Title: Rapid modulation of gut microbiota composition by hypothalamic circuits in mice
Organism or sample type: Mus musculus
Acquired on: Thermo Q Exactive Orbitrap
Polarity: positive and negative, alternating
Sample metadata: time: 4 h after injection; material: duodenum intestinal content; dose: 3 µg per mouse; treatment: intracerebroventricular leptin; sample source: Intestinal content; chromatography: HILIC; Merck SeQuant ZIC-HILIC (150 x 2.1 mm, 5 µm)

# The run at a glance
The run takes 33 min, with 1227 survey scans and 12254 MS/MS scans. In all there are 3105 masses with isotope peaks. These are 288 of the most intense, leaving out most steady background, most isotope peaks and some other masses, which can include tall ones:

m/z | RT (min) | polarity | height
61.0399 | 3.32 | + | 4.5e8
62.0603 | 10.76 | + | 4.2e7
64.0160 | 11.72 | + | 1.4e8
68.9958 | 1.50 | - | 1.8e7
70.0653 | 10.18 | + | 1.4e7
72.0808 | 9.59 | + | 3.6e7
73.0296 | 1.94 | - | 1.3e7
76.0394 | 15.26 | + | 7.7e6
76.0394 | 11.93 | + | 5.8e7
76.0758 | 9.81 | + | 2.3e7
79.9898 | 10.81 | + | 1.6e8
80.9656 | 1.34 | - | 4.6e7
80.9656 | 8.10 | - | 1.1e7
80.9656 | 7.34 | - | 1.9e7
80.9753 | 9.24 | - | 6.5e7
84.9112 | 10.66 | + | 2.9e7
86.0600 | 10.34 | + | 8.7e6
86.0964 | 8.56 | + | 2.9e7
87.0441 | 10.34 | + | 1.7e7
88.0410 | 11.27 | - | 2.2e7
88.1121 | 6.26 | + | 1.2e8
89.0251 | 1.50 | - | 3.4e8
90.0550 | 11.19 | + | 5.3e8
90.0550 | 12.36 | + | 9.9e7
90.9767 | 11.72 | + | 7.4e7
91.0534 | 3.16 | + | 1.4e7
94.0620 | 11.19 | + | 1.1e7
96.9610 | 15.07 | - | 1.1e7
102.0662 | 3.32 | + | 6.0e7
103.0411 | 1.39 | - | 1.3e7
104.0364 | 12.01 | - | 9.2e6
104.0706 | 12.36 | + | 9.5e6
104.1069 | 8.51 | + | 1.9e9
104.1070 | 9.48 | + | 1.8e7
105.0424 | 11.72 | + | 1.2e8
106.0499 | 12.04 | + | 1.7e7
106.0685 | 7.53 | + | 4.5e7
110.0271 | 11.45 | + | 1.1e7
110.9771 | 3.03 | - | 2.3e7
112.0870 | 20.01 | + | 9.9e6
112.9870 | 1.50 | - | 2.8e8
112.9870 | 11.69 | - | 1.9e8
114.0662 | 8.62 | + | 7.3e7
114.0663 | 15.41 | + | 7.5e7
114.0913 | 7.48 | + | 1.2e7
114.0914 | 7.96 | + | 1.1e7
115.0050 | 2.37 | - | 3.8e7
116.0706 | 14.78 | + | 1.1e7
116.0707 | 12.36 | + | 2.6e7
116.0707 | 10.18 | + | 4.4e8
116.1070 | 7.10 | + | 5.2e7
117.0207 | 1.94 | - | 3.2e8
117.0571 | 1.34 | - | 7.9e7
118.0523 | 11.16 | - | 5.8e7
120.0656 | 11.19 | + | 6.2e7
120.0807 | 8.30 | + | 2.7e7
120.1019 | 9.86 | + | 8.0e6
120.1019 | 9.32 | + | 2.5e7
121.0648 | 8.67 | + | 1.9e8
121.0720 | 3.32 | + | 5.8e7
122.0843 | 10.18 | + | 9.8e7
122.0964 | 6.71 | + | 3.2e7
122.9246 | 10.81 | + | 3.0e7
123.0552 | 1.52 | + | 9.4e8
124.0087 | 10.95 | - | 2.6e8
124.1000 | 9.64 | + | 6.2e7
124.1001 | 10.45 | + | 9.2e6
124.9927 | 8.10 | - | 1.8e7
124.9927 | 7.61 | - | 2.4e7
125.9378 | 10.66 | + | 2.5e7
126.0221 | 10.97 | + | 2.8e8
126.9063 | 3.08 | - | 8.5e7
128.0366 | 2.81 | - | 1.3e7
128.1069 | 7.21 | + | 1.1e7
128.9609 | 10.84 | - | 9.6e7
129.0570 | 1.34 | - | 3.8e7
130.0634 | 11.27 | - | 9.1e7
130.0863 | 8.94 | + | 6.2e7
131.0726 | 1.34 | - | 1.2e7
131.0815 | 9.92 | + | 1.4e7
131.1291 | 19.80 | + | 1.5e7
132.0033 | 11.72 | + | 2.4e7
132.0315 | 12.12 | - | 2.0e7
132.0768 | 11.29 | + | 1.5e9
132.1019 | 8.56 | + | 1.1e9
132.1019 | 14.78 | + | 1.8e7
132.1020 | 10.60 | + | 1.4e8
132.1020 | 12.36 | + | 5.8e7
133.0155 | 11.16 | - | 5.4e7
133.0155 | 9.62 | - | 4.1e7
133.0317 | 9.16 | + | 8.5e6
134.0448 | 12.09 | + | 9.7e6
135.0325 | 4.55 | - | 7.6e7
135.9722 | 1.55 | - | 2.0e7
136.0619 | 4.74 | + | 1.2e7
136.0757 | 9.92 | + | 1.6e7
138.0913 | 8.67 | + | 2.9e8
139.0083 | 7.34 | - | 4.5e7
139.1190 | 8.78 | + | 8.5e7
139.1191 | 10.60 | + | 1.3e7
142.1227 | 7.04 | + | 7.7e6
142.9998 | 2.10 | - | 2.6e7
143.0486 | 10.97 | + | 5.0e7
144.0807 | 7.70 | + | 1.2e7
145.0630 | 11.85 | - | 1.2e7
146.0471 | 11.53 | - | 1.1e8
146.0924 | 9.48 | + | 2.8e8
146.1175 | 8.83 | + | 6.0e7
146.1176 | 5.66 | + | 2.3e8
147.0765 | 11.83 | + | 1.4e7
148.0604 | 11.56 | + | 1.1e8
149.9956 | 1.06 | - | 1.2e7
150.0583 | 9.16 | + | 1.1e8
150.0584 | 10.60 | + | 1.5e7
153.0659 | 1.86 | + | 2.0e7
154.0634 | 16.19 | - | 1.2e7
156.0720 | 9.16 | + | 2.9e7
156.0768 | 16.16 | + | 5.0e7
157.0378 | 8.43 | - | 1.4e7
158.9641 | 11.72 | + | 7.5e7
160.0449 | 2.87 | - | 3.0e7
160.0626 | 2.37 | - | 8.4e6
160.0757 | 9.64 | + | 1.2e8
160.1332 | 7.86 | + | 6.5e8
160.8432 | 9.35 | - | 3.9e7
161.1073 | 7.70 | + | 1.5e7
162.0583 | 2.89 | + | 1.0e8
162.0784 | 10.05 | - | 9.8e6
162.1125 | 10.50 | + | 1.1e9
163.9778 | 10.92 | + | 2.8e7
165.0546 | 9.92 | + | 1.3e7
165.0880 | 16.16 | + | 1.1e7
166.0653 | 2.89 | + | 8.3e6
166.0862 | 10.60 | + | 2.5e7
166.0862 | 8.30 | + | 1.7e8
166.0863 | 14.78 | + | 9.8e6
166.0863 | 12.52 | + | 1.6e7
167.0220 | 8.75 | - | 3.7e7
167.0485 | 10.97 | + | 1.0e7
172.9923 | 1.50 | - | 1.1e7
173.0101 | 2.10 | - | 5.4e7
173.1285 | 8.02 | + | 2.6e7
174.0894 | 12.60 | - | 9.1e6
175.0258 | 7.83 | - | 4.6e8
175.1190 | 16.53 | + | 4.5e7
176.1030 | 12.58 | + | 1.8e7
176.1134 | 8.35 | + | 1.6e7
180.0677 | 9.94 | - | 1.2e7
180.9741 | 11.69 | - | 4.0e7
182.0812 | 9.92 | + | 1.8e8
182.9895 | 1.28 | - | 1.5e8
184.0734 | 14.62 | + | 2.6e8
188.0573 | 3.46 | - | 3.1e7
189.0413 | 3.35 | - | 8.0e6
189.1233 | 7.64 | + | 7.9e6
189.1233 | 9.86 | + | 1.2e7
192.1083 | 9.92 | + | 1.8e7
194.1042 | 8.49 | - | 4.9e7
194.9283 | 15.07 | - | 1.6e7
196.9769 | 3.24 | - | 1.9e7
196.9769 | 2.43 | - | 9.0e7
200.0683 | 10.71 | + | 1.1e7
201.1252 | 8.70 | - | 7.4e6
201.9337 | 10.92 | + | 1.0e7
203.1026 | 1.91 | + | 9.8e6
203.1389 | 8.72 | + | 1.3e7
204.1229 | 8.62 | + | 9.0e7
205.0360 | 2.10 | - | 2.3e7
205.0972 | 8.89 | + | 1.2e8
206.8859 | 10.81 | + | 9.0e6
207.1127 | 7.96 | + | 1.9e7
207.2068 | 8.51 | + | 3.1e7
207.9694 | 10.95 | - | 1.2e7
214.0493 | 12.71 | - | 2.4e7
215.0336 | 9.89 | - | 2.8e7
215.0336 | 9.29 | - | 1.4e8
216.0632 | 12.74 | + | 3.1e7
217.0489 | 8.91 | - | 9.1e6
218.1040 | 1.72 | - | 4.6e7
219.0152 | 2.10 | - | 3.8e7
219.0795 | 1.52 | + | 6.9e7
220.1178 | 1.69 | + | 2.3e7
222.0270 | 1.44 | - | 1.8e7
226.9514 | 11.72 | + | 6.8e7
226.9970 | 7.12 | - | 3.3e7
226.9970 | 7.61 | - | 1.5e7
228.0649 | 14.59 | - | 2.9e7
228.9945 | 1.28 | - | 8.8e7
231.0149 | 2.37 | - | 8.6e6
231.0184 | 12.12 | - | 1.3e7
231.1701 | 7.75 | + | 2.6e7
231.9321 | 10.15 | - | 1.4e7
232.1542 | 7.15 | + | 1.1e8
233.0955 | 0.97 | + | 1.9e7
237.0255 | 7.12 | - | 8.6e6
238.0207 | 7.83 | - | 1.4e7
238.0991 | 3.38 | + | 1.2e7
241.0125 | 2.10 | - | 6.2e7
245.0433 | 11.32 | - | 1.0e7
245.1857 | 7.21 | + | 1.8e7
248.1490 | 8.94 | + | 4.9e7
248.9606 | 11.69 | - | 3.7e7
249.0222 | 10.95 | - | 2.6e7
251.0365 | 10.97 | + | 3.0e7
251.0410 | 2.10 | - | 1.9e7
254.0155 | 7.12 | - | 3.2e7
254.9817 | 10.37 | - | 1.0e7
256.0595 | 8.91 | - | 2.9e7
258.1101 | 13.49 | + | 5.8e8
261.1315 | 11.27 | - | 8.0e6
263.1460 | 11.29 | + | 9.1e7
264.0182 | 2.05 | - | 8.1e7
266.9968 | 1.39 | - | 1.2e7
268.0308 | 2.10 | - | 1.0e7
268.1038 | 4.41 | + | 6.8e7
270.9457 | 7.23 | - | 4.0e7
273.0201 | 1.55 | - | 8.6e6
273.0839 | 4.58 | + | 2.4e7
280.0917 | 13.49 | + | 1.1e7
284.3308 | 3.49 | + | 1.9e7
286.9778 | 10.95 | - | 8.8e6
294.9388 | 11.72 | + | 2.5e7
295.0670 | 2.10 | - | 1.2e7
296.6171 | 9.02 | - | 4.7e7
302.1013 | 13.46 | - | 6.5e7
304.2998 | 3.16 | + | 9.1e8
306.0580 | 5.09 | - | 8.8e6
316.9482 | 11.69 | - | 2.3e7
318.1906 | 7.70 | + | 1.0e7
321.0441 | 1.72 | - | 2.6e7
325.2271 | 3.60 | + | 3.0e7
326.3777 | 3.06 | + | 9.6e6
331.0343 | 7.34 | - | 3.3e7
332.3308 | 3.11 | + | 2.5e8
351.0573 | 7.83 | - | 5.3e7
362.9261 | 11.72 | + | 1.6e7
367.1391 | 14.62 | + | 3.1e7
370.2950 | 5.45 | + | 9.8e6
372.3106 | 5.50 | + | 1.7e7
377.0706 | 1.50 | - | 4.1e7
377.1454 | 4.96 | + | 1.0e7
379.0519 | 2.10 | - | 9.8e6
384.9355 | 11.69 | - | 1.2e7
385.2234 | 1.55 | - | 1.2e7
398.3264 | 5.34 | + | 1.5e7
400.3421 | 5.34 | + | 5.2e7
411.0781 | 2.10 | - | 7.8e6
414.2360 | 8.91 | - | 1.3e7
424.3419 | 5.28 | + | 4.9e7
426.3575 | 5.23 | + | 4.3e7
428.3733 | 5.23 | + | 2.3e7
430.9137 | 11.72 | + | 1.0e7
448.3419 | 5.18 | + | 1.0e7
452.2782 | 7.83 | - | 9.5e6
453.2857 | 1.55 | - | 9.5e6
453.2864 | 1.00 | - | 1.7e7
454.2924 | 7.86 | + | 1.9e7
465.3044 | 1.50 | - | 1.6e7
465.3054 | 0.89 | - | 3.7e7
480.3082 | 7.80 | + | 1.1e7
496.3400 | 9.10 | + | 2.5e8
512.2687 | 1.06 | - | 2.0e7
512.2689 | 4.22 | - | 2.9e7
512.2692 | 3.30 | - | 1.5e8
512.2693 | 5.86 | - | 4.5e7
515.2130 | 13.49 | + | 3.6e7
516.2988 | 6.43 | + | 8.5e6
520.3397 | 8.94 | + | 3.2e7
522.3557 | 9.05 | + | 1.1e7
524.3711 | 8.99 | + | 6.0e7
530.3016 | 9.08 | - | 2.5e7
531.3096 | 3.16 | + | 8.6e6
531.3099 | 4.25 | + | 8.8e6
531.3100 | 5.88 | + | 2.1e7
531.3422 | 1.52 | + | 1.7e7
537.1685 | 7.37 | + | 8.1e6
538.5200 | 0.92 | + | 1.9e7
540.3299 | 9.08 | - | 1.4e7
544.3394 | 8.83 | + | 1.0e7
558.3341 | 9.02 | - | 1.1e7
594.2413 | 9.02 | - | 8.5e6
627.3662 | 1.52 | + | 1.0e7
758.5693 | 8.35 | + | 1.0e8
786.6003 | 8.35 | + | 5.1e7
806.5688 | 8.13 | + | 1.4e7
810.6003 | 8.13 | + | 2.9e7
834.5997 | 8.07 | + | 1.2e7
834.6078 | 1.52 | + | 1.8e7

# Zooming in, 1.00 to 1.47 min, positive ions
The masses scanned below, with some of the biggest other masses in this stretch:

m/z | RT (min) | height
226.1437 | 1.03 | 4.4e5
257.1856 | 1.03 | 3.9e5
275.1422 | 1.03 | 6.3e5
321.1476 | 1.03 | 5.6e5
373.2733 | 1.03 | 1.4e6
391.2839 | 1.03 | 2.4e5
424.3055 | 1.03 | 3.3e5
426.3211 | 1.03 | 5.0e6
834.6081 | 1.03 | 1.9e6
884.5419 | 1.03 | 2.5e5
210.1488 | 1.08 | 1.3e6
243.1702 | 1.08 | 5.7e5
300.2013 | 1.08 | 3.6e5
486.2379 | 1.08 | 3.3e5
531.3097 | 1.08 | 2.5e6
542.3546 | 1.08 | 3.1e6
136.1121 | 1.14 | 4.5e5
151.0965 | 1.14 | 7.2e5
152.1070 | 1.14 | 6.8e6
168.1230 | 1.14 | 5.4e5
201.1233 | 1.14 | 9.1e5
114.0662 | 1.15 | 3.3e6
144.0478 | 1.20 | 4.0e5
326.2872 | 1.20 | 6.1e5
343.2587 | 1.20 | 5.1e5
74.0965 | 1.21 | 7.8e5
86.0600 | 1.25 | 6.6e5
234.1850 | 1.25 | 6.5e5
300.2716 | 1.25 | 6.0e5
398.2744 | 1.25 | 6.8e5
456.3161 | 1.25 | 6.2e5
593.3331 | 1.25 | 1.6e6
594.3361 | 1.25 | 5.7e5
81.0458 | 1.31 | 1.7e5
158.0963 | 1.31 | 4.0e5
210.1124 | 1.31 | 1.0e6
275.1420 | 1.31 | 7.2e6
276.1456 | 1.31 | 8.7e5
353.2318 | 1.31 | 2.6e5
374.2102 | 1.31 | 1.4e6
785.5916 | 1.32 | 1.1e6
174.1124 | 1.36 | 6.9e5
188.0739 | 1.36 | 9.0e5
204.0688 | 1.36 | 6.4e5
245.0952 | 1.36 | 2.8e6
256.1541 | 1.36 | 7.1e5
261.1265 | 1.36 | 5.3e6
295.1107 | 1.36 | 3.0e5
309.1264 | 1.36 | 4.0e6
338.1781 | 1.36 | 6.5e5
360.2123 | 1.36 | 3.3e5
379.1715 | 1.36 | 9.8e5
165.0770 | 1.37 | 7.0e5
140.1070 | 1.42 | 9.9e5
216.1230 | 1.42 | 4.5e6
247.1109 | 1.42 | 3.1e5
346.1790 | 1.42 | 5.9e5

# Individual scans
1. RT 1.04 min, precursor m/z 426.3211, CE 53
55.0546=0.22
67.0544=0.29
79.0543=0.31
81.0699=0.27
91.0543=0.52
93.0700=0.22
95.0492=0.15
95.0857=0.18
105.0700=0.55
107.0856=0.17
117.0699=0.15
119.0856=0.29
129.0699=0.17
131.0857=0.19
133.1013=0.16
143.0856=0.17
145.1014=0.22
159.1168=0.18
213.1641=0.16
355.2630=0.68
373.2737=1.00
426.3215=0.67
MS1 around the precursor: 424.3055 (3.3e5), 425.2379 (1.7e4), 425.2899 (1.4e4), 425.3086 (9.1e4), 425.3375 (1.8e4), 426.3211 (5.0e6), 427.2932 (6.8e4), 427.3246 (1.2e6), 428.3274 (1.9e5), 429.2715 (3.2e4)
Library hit: cholic acid; C24H40O5; [M+NH4]+; CC(CCC(=O)O)C1CCC2C3C(O)CC4CC(O)CCC4(C)C3CC(O)C12C.
Peak assignments:
- m/z 55.0546 C4H7+
- m/z 67.0544 C5H7+
- m/z 79.0543 C6H7+
- m/z 81.0699 C6H9+
- m/z 91.0543 C7H7+
- m/z 93.0700 C7H9+
- m/z 95.0857 C7H11+
- m/z 105.0700 C8H9+
- m/z 107.0856 C8H11+
- m/z 117.0699 C9H9+
- m/z 119.0856 C9H11+
- m/z 129.0699 C10H9+
- m/z 131.0857 C10H11+
- m/z 133.1013 C10H13+
- m/z 143.0856 C11H11+
- m/z 145.1014 C11H13+
- m/z 159.1168 C12H15+
- m/z 213.1641 C16H21+
- m/z 355.2630 C24H35O2+
- m/z 373.2737 C24H37O3+
- m/z 426.3215 C24H44NO5+ (precursor)

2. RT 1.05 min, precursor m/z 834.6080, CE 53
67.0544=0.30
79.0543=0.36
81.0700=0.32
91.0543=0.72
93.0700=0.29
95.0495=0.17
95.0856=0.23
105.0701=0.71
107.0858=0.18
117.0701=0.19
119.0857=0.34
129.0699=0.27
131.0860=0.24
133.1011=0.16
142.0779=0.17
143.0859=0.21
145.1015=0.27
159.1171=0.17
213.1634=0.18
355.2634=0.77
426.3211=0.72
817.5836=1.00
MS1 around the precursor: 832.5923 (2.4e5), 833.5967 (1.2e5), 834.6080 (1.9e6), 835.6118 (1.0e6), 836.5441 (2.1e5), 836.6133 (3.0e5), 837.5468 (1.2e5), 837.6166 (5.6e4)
Appears at about the same time as scan 1, and the two masses fit one molecule, C24H40O5, as [M+NH4]+ there and [2M+NH4]+ here. [2M+NH4]+ of C24H40O5; probably cholic acid, CC(CCC(=O)O)C1CCC2C3C(O)CC4CC(O)CCC4(C)C3CC(O)C12C or a near isomer. This ion alone may not settle the call. (p = 0.87).
Peak assignments:
- m/z 67.0544 C5H7+
- m/z 79.0543 C6H7+
- m/z 81.0700 C6H9+
- m/z 91.0543 C7H7+
- m/z 93.0700 C7H9+
- m/z 95.0495 C6H7O+
- m/z 95.0856 C7H11+
- m/z 105.0701 C8H9+
- m/z 107.0858 C8H11+
- m/z 117.0701 C9H9+
- m/z 119.0857 C9H11+
- m/z 129.0699 C10H9+
- m/z 131.0860 C10H11+
- m/z 133.1011 C10H13+
- m/z 142.0779 C11H10+•
- m/z 143.0859 C11H11+
- m/z 145.1015 C11H13+
- m/z 159.1171 C12H15+
- m/z 213.1634 C16H21+
- m/z 355.2634 C24H35O2+
- m/z 426.3211 C24H44NO5+
- m/z 817.5836 C48H81O10+

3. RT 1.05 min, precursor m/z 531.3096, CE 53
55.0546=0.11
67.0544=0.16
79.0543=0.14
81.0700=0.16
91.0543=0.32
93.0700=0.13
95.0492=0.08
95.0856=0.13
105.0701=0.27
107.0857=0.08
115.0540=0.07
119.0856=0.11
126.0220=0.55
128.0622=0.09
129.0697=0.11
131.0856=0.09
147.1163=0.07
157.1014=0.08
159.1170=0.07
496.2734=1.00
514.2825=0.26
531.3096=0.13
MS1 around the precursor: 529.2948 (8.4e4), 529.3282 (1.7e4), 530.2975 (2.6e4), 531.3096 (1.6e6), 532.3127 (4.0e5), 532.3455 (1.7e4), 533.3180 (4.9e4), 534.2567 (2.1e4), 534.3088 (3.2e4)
Mass differences fit NH3 to 514.2825, H2O + NH3 to 496.2734. Tentative formulas, best first: C26H47N2O7S+ 0.89. The first would be C26H43NO7S as [M+NH4]+. Assuming C26H47N2O7S+: fragment formulas: 514.2825 C26H44NO7S+, 496.2734 C26H42NO6S+, 159.1170 C12H15+, 157.1014 C12H13+, 147.1163 C11H15+, 131.0856 C10H11+, 129.0697 C10H9+, 126.0220 C2H8NO3S+, 119.0856 C9H11+, 115.0540 C9H7+, 107.0857 C8H11+, 105.0701 C8H9+, 95.0856 C7H11+, 95.0492 C6H7O+, 93.0700 C7H9+, 91.0543 C7H7+, 81.0700 C6H9+, 79.0543 C6H7+, 67.0544 C5H7+, 55.0546 C4H7+.

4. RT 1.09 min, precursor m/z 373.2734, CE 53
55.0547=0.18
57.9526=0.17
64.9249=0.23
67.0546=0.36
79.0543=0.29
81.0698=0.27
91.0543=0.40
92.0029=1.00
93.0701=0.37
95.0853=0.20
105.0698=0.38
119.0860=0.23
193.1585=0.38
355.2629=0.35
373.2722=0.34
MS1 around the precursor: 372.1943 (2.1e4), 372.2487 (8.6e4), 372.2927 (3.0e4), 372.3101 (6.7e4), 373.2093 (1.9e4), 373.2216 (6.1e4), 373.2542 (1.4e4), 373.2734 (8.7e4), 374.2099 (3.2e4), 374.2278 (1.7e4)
Elutes with scan 1, and the two masses fit one molecule, C24H40O5, as [M+NH4]+ there and [M+H-2H2O]+ here. The ion is then C24H37O3+.
Peak assignments:
- m/z 55.0547 C4H7+
- m/z 67.0546 C5H7+
- m/z 79.0543 C6H7+
- m/z 81.0698 C6H9+
- m/z 91.0543 C7H7+
- m/z 93.0701 C7H9+
- m/z 95.0853 C7H11+
- m/z 105.0698 C8H9+
- m/z 119.0860 C9H11+
- m/z 193.1585 C13H21O+
- m/z 355.2629 C24H35O2+
- m/z 373.2722 C24H37O3+ (precursor)

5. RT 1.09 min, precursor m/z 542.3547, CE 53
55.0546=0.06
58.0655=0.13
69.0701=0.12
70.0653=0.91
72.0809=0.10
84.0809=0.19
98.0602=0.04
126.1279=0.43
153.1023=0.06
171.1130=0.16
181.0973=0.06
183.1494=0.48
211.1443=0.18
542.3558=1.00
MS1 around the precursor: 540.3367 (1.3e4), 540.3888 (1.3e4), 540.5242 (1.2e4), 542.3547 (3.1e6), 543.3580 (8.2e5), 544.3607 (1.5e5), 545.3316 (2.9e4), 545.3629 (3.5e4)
Likely formula C26H47N5O7 ([M+H]+, ion C26H48N5O7+). (p = 0.75).
Peak assignments:
- m/z 55.0546 C4H7+
- m/z 58.0655 C3H8N+
- m/z 69.0701 C5H9+
- m/z 70.0653 C4H8N+
- m/z 72.0809 C4H10N+
- m/z 84.0809 C5H10N+
- m/z 98.0602 C5H8NO+
- m/z 126.1279 C8H16N+
- m/z 153.1023 C8H13N2O+
- m/z 171.1130 C8H15N2O2+
- m/z 181.0973 C9H13N2O2+
- m/z 183.1494 C10H19N2O+
- m/z 211.1443 C11H19N2O2+
- m/z 542.3558 C26H48N5O7+ (precursor)

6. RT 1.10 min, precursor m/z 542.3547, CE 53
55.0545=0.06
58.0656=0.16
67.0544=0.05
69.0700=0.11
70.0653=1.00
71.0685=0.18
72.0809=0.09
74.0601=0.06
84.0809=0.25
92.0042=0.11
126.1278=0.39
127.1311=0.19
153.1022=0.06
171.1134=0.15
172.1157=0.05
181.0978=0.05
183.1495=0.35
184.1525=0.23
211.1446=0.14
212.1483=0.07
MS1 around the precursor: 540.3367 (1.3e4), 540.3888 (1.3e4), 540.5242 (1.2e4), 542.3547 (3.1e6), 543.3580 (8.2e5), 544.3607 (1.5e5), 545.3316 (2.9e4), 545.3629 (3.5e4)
Best ion formula, uncertain: C26H48N5O7+. (p = 0.75).
Peak assignments:
- m/z 55.0545 C4H7+
- m/z 58.0656 C3H8N+
- m/z 67.0544 C5H7+
- m/z 69.0700 C5H9+
- m/z 70.0653 C4H8N+
- m/z 72.0809 C4H10N+
- m/z 74.0601 C3H8NO+
- m/z 84.0809 C5H10N+
- m/z 126.1278 C8H16N+
- m/z 153.1022 C8H13N2O+
- m/z 171.1134 C8H15N2O2+
- m/z 181.0978 C9H13N2O2+
- m/z 183.1495 C10H19N2O+
- m/z 211.1446 C11H19N2O2+

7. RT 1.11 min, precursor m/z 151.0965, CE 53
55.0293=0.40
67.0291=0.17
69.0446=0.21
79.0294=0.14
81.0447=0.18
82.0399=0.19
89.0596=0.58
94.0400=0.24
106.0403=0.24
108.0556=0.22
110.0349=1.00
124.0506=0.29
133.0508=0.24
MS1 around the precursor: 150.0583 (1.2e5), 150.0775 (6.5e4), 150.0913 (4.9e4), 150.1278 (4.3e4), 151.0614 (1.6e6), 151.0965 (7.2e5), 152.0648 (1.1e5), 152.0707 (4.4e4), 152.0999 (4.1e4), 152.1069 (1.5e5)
Ion formula C6H15O4+; adduct and structure open. The spectrum may be mixed.

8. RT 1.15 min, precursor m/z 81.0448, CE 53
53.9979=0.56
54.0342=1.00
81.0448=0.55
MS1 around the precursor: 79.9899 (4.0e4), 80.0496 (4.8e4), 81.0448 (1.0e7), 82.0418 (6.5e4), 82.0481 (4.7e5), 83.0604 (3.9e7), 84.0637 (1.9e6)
Likely formula C4H4N2 ([M+H]+, ion C4H5N2+). (p = 0.88).
Possible structures for C4H4N2 [M+H]+ (probability):
- Pyrimidine, c1cncnc1: 0.29
- Pyridazine, c1ccnnc1: 0.07
- Pyrazine, c1cnccn1: 0.07
- none of these: 0.57
Peak assignments:
- m/z 54.0342 C3H4N+
- m/z 81.0448 C4H5N2+ (precursor)

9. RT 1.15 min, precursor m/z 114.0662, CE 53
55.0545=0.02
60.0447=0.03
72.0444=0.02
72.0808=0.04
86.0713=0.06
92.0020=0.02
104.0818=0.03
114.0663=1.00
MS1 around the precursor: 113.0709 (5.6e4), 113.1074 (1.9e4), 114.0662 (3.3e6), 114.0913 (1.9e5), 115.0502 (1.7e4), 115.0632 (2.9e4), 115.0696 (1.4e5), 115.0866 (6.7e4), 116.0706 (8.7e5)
[M+H]+ of C4H7N3O; a weak lead is Creatinine, CN1CC(=O)NC1=N or something close to it. (p = 0.66).
Possible structures (probability):
- Creatinine, CN1CC(=O)NC1=N as [M+H]+: 0.33
- Creatine, CN(CC(=O)O)C(=N)N as [M+H-H2O]+: 0.06
- none of these: 0.61
Peak assignments:
- m/z 60.0447 C2H6NO+
- m/z 72.0444 C3H6NO+
- m/z 86.0713 C3H8N3+
- m/z 114.0663 C4H8N3O+ (precursor)

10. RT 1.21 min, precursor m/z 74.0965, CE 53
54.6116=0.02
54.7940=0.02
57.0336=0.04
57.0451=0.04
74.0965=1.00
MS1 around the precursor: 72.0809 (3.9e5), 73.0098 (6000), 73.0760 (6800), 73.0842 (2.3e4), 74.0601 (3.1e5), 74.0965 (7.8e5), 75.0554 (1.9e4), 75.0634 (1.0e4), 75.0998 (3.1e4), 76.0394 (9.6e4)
Ion formula C4H12N+; adduct and structure open. A better scan would help confirm this.

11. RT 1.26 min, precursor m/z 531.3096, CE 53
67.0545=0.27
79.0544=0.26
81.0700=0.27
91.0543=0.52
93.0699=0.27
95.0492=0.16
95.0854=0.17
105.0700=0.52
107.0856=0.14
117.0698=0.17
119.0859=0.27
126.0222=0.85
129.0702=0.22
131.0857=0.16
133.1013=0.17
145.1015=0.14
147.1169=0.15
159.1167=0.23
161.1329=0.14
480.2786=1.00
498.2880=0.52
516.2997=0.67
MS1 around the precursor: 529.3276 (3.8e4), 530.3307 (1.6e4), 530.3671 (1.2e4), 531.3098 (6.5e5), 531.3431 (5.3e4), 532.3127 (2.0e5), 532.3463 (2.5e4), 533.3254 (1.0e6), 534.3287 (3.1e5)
Tentative formulas, best first: C26H47N2O7S+ 0.71. The first would be C26H43NO7S as [M+NH4]+. Assuming C26H47N2O7S+: peaks explained: 161.1329 C12H17+, 159.1167 C12H15+, 147.1169 C11H15+, 145.1015 C11H13+, 133.1013 C10H13+, 131.0857 C10H11+, 129.0702 C10H9+, 126.0222 C2H8NO3S+, 119.0859 C9H11+, 117.0698 C9H9+, 107.0856 C8H11+, 105.0700 C8H9+, 95.0854 C7H11+, 95.0492 C6H7O+, 93.0699 C7H9+, 91.0543 C7H7+, 81.0700 C6H9+, 79.0544 C6H7+, 67.0545 C5H7+. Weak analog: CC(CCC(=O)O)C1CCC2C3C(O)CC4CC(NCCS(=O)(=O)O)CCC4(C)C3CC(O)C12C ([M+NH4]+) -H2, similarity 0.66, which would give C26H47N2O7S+.

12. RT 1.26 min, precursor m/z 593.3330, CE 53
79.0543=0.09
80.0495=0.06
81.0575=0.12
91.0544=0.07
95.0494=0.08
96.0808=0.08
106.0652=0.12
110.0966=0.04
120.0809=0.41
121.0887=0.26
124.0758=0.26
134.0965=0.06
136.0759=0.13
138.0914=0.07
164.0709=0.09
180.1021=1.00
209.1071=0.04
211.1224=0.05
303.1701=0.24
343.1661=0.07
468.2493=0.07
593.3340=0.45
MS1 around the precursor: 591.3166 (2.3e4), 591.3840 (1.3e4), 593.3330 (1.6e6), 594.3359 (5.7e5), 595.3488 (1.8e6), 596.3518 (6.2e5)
Tentatively Urobilinogen, CCC1=C(C)C(Cc2[nH]c(Cc3[nH]c(CC4NC(=O)C(C)=C4CC)c(C)c3CCC(=O)O)c(CCC(=O)O)c2C)NC1=O (C33H44N4O6, [M+H]+). (p = 0.52).
Possible structures for C33H44N4O6 [M+H]+ (probability):
- Urobilinogen, CCC1=C(C)C(Cc2[nH]c(Cc3[nH]c(CC4NC(=O)C(C)=C4CC)c(C)c3CCC(=O)O)c(CCC(=O)O)c2C)NC1=O: 0.52
- CCC1=C(C)C(Cc2[nH]c(Cc3[nH]c(CC4NC(=O)C(CC)=C4C)c(C)c3CCC(=O)O)c(CCC(=O)O)c2C)NC1=O: 0.07
- none of these: 0.41
Peak assignments:
- m/z 79.0543 C6H7+
- m/z 80.0495 C5H6N+
- m/z 91.0544 C7H7+
- m/z 95.0494 C6H7O+
- m/z 96.0808 C6H10N+
- m/z 106.0652 C7H8N+
- m/z 110.0966 C7H12N+
- m/z 120.0809 C8H10N+
- m/z 121.0887 C8H11N+•
- m/z 124.0758 C7H10NO+
- m/z 134.0965 C9H12N+
- m/z 136.0759 C8H10NO+
- m/z 138.0914 C8H12NO+
- m/z 164.0709 C9H10NO2+
- m/z 180.1021 C10H14NO2+
- m/z 209.1071 C14H13N2+
- m/z 211.1224 C14H15N2+
- m/z 303.1701 C17H23N2O3+
- m/z 343.1661 C19H23N2O4+
- m/z 468.2493 C26H34N3O5+
- m/z 593.3340 C33H45N4O6+ (precursor)

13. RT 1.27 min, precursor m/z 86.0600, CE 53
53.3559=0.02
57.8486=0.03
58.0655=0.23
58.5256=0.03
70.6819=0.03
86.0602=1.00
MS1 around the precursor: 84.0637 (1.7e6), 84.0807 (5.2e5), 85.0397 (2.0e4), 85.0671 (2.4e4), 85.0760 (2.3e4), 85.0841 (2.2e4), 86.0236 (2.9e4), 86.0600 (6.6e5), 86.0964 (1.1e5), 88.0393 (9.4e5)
Ion formula C4H8NO+; adduct and structure open. A better scan would help confirm this. (p = 0.97).
Peak assignments:
- m/z 58.0655 C3H8N+
- m/z 86.0602 C4H8NO+ (precursor)

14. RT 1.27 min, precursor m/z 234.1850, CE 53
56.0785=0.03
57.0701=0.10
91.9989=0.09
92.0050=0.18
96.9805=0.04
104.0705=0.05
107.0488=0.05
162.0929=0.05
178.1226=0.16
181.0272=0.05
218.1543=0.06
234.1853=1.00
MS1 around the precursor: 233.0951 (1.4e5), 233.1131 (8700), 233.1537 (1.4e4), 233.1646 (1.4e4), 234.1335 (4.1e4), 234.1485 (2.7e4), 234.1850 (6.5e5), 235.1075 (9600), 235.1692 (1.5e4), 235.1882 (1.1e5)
Best ion formula, uncertain: C15H24NO+. A better scan would help confirm this.

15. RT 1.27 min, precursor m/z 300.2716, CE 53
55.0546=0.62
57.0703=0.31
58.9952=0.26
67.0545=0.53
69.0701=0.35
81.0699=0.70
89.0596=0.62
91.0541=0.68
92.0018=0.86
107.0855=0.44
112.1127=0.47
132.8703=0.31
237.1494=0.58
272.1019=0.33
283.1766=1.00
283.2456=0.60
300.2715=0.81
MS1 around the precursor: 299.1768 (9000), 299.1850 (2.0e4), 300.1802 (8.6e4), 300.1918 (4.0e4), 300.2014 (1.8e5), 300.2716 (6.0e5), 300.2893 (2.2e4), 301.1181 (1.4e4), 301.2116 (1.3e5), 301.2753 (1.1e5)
Best ion formula, uncertain: C18H38NS+. A better scan would help confirm this.

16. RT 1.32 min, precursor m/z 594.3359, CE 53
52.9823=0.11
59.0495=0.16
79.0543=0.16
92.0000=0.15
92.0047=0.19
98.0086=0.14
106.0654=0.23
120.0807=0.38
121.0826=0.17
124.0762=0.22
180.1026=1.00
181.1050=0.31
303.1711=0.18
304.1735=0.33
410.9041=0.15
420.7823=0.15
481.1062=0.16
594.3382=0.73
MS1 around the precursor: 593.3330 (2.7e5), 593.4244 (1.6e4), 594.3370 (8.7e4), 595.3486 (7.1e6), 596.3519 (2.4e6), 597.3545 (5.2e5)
Likely formula C33H44N4O6 ([M+H]+, ion C33H45N4O6+). The selected precursor is its M+1 isotope peak. (p = 0.83)

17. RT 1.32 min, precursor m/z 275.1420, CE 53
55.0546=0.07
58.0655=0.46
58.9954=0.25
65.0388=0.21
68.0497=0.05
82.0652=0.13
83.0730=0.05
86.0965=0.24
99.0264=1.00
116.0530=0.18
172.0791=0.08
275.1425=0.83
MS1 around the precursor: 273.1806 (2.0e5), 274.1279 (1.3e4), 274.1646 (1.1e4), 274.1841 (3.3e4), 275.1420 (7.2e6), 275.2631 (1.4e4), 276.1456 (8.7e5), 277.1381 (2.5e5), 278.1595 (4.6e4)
Likely formula C12H22N2O3S ([M+H]+, ion C12H23N2O3S+). (p = 0.87).
Possible structures for C12H22N2O3S [M+H]+ (probability):
- CCC(C)C(NC(=O)C1CSC(C)(C)N1)C(=O)O (in silico): 0.12
- CC(C)CC(NC(=O)C1CSC(C)(C)N1)C(=O)O (in silico): 0.06
- none of these: 0.82
Peak assignments:
- m/z 55.0546 C4H7+
- m/z 58.0655 C3H8N+
- m/z 58.9954 C2H3S+
- m/z 65.0388 C5H5+
- m/z 68.0497 C4H6N+
- m/z 82.0652 C5H8N+
- m/z 86.0965 C5H12N+
- m/z 99.0264 C5H7S+
- m/z 116.0530 C5H10NS+
- m/z 172.0791 C8H14NOS+
- m/z 275.1425 C12H23N2O3S+ (precursor)

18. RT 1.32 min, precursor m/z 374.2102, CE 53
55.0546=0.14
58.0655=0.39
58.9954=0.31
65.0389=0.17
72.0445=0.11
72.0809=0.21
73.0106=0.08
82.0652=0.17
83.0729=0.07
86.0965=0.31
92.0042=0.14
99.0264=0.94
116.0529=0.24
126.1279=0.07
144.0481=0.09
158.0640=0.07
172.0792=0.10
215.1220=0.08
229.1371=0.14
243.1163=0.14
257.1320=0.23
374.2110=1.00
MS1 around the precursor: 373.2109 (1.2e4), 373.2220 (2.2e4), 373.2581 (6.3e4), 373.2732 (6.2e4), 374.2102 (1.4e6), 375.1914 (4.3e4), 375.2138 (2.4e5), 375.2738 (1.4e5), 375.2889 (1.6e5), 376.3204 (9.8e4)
Low-mass fragments fit 126.1279 C8H16N+, 86.0965 C5H12N+, 82.0652 C5H8N+, 72.0809 C4H10N+, 72.0445 C3H6NO+, 65.0389 C5H5+, 58.0655 C3H8N+, 55.0546 C4H7+. Tentative formulas, best first: C17H32N3O4S+ 0.31.

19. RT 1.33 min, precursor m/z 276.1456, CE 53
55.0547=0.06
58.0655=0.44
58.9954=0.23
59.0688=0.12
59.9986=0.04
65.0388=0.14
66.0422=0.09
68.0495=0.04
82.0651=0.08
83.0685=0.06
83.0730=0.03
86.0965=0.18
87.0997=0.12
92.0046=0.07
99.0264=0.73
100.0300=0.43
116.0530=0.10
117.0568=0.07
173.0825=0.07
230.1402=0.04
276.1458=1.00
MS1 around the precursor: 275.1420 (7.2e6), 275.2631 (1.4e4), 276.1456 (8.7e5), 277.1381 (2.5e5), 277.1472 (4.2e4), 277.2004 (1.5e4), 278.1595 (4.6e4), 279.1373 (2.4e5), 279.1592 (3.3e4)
Likely formula C12H22N2O3S ([M+H]+, ion C12H23N2O3S+). The selected precursor is its M+1 isotope peak. (p = 0.80)

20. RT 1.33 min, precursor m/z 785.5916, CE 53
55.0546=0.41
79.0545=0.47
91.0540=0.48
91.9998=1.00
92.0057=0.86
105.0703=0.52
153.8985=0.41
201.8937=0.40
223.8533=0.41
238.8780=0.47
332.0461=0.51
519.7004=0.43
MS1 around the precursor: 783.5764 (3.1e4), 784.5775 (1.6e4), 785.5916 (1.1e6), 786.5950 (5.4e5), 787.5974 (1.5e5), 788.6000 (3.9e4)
Best ion formula, uncertain: C48H81O8+. A better scan would help confirm this. Much of the strong signal is not assigned to this ion.

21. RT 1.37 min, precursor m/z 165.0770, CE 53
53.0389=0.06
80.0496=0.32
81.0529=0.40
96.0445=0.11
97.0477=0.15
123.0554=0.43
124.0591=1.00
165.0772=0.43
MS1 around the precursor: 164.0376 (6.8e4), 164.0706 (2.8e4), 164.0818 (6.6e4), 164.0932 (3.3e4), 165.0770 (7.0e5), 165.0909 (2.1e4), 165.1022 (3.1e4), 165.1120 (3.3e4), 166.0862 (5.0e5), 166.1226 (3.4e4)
Ion formula C7H9N4O+; adduct and structure open. A better scan would help confirm this. Much of the strong signal is not assigned to this ion.

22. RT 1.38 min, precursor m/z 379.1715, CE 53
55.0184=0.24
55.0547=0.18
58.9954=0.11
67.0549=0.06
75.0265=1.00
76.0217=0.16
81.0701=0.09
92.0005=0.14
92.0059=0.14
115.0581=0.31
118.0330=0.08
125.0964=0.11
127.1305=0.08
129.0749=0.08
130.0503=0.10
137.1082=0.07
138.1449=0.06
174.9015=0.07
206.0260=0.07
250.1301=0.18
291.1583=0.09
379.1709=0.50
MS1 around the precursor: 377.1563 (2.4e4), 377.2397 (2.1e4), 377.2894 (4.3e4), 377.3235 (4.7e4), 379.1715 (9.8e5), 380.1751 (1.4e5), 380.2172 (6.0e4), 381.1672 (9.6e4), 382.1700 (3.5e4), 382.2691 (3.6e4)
Mass differences fit C5H7NO3 to 250.1301. Low-mass fragments fit 130.0503 C5H8NO3+, 125.0964 C8H13O+, 81.0701 C6H9+, 55.0547 C4H7+.

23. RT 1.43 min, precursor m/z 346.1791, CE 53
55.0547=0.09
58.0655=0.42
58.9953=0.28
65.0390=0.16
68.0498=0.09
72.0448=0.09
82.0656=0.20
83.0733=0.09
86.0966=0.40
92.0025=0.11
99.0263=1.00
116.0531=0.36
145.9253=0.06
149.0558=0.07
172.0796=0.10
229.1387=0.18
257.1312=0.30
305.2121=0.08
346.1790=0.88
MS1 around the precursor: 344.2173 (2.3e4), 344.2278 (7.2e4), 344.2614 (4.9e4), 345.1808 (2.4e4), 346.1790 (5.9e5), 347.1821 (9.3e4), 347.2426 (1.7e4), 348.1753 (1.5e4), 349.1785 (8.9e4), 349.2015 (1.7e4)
Tentative formulas, best first: C15H28N3O4S+ 0.69. The first would be C15H27N3O4S as [M+H]+. Assuming C15H28N3O4S+: fragments: 257.1312 C12H21N2O2S+, 172.0796 C8H14NOS+, 149.0558 C4H9N2O4+, 116.0531 C5H10NS+, 99.0263 C5H7S+, 86.0966 C5H12N+, 82.0656 C5H8N+, 72.0448 C3H6NO+, 68.0498 C4H6N+, 65.0390 C5H5+, 58.9953 C2H3S+, 58.0655 C3H8N+, 55.0547 C4H7+.

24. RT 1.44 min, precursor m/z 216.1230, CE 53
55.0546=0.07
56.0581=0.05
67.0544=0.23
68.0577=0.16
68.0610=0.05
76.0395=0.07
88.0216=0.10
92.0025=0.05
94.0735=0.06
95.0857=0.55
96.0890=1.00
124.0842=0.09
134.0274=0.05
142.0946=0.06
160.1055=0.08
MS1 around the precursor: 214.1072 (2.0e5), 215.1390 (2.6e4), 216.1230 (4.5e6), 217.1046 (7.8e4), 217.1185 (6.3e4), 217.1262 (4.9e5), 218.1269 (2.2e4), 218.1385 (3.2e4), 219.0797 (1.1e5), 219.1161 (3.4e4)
Ion formula C10H18NO4+; adduct and structure open. Much of the strong signal is not assigned to this ion.

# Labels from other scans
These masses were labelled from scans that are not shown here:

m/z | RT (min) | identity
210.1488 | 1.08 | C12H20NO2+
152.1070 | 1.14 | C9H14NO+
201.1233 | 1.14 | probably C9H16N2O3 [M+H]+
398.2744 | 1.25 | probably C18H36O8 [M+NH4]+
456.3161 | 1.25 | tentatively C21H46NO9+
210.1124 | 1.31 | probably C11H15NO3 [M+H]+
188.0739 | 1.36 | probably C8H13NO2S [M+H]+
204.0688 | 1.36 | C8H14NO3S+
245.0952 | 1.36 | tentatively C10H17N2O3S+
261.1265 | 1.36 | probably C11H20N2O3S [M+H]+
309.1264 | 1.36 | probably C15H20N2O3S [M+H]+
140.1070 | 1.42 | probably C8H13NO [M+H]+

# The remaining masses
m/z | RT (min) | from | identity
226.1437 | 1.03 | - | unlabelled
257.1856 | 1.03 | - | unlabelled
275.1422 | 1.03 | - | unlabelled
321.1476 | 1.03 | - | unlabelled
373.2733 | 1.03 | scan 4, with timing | probably [M+H-2H2O]+ of the molecule that gives 426.3211 (putatively cholic acid)
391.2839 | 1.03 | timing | probably [M+H-H2O]+ of the molecule that gives 426.3211 (putatively cholic acid)
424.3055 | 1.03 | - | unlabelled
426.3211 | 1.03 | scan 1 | putatively cholic acid, C24H40O5 [M+NH4]+
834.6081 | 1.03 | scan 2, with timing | probably [2M+NH4]+ of the molecule that gives 426.3211 (putatively cholic acid)
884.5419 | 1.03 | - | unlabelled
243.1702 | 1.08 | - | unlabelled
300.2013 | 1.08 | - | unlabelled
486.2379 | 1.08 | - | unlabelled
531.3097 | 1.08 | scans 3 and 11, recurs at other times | unlabelled (perhaps background, or a peak's tail)
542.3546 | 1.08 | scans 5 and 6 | probably C26H47N5O7 [M+H]+
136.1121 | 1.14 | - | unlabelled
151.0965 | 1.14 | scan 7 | probably C6H15O4+ (the spectrum may be mixed)
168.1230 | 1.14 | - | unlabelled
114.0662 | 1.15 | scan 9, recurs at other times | tentatively Creatinine or an isomer, C4H7N3O [M+H]+ (perhaps background, or a peak's tail)
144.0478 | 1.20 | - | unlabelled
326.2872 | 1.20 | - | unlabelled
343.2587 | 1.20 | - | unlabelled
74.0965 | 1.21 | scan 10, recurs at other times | probably C4H12N+ (perhaps background, or a peak's tail)
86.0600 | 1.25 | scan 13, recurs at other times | probably C4H8NO+ (perhaps background, or a peak's tail)
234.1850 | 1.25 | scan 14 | tentatively C15H24NO+
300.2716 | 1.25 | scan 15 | tentatively C18H38NS+
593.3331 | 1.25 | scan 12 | tentatively Urobilinogen, C33H44N4O6 [M+H]+
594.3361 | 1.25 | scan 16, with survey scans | probably an isotope peak of 593.3331
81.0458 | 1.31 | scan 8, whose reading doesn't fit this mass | unlabelled
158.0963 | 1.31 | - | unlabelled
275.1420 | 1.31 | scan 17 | probably C12H22N2O3S [M+H]+
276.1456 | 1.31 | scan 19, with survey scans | probably an isotope peak of 275.1420
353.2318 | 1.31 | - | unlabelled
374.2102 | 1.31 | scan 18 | unlabelled
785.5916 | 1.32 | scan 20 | tentatively C48H81O8+ (the spectrum may be mixed)
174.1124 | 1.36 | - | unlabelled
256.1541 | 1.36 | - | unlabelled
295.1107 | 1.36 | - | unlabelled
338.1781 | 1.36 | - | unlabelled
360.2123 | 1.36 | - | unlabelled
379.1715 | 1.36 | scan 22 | unlabelled
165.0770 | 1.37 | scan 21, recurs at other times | probably C7H9N4O+ (the spectrum may be mixed) (perhaps background, or a peak's tail)
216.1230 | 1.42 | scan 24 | probably C10H18NO4+ (the spectrum may be mixed)
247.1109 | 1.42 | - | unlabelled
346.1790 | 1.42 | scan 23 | unlabelled

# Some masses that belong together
- At 1.03 min, 4 masses probably come from one molecule, putatively cholic acid (C24H40O5): 426.3211 [M+NH4]+, 391.2839 [M+H-H2O]+, 373.2733 [M+H-2H2O]+ and 834.6081 [2M+NH4]+.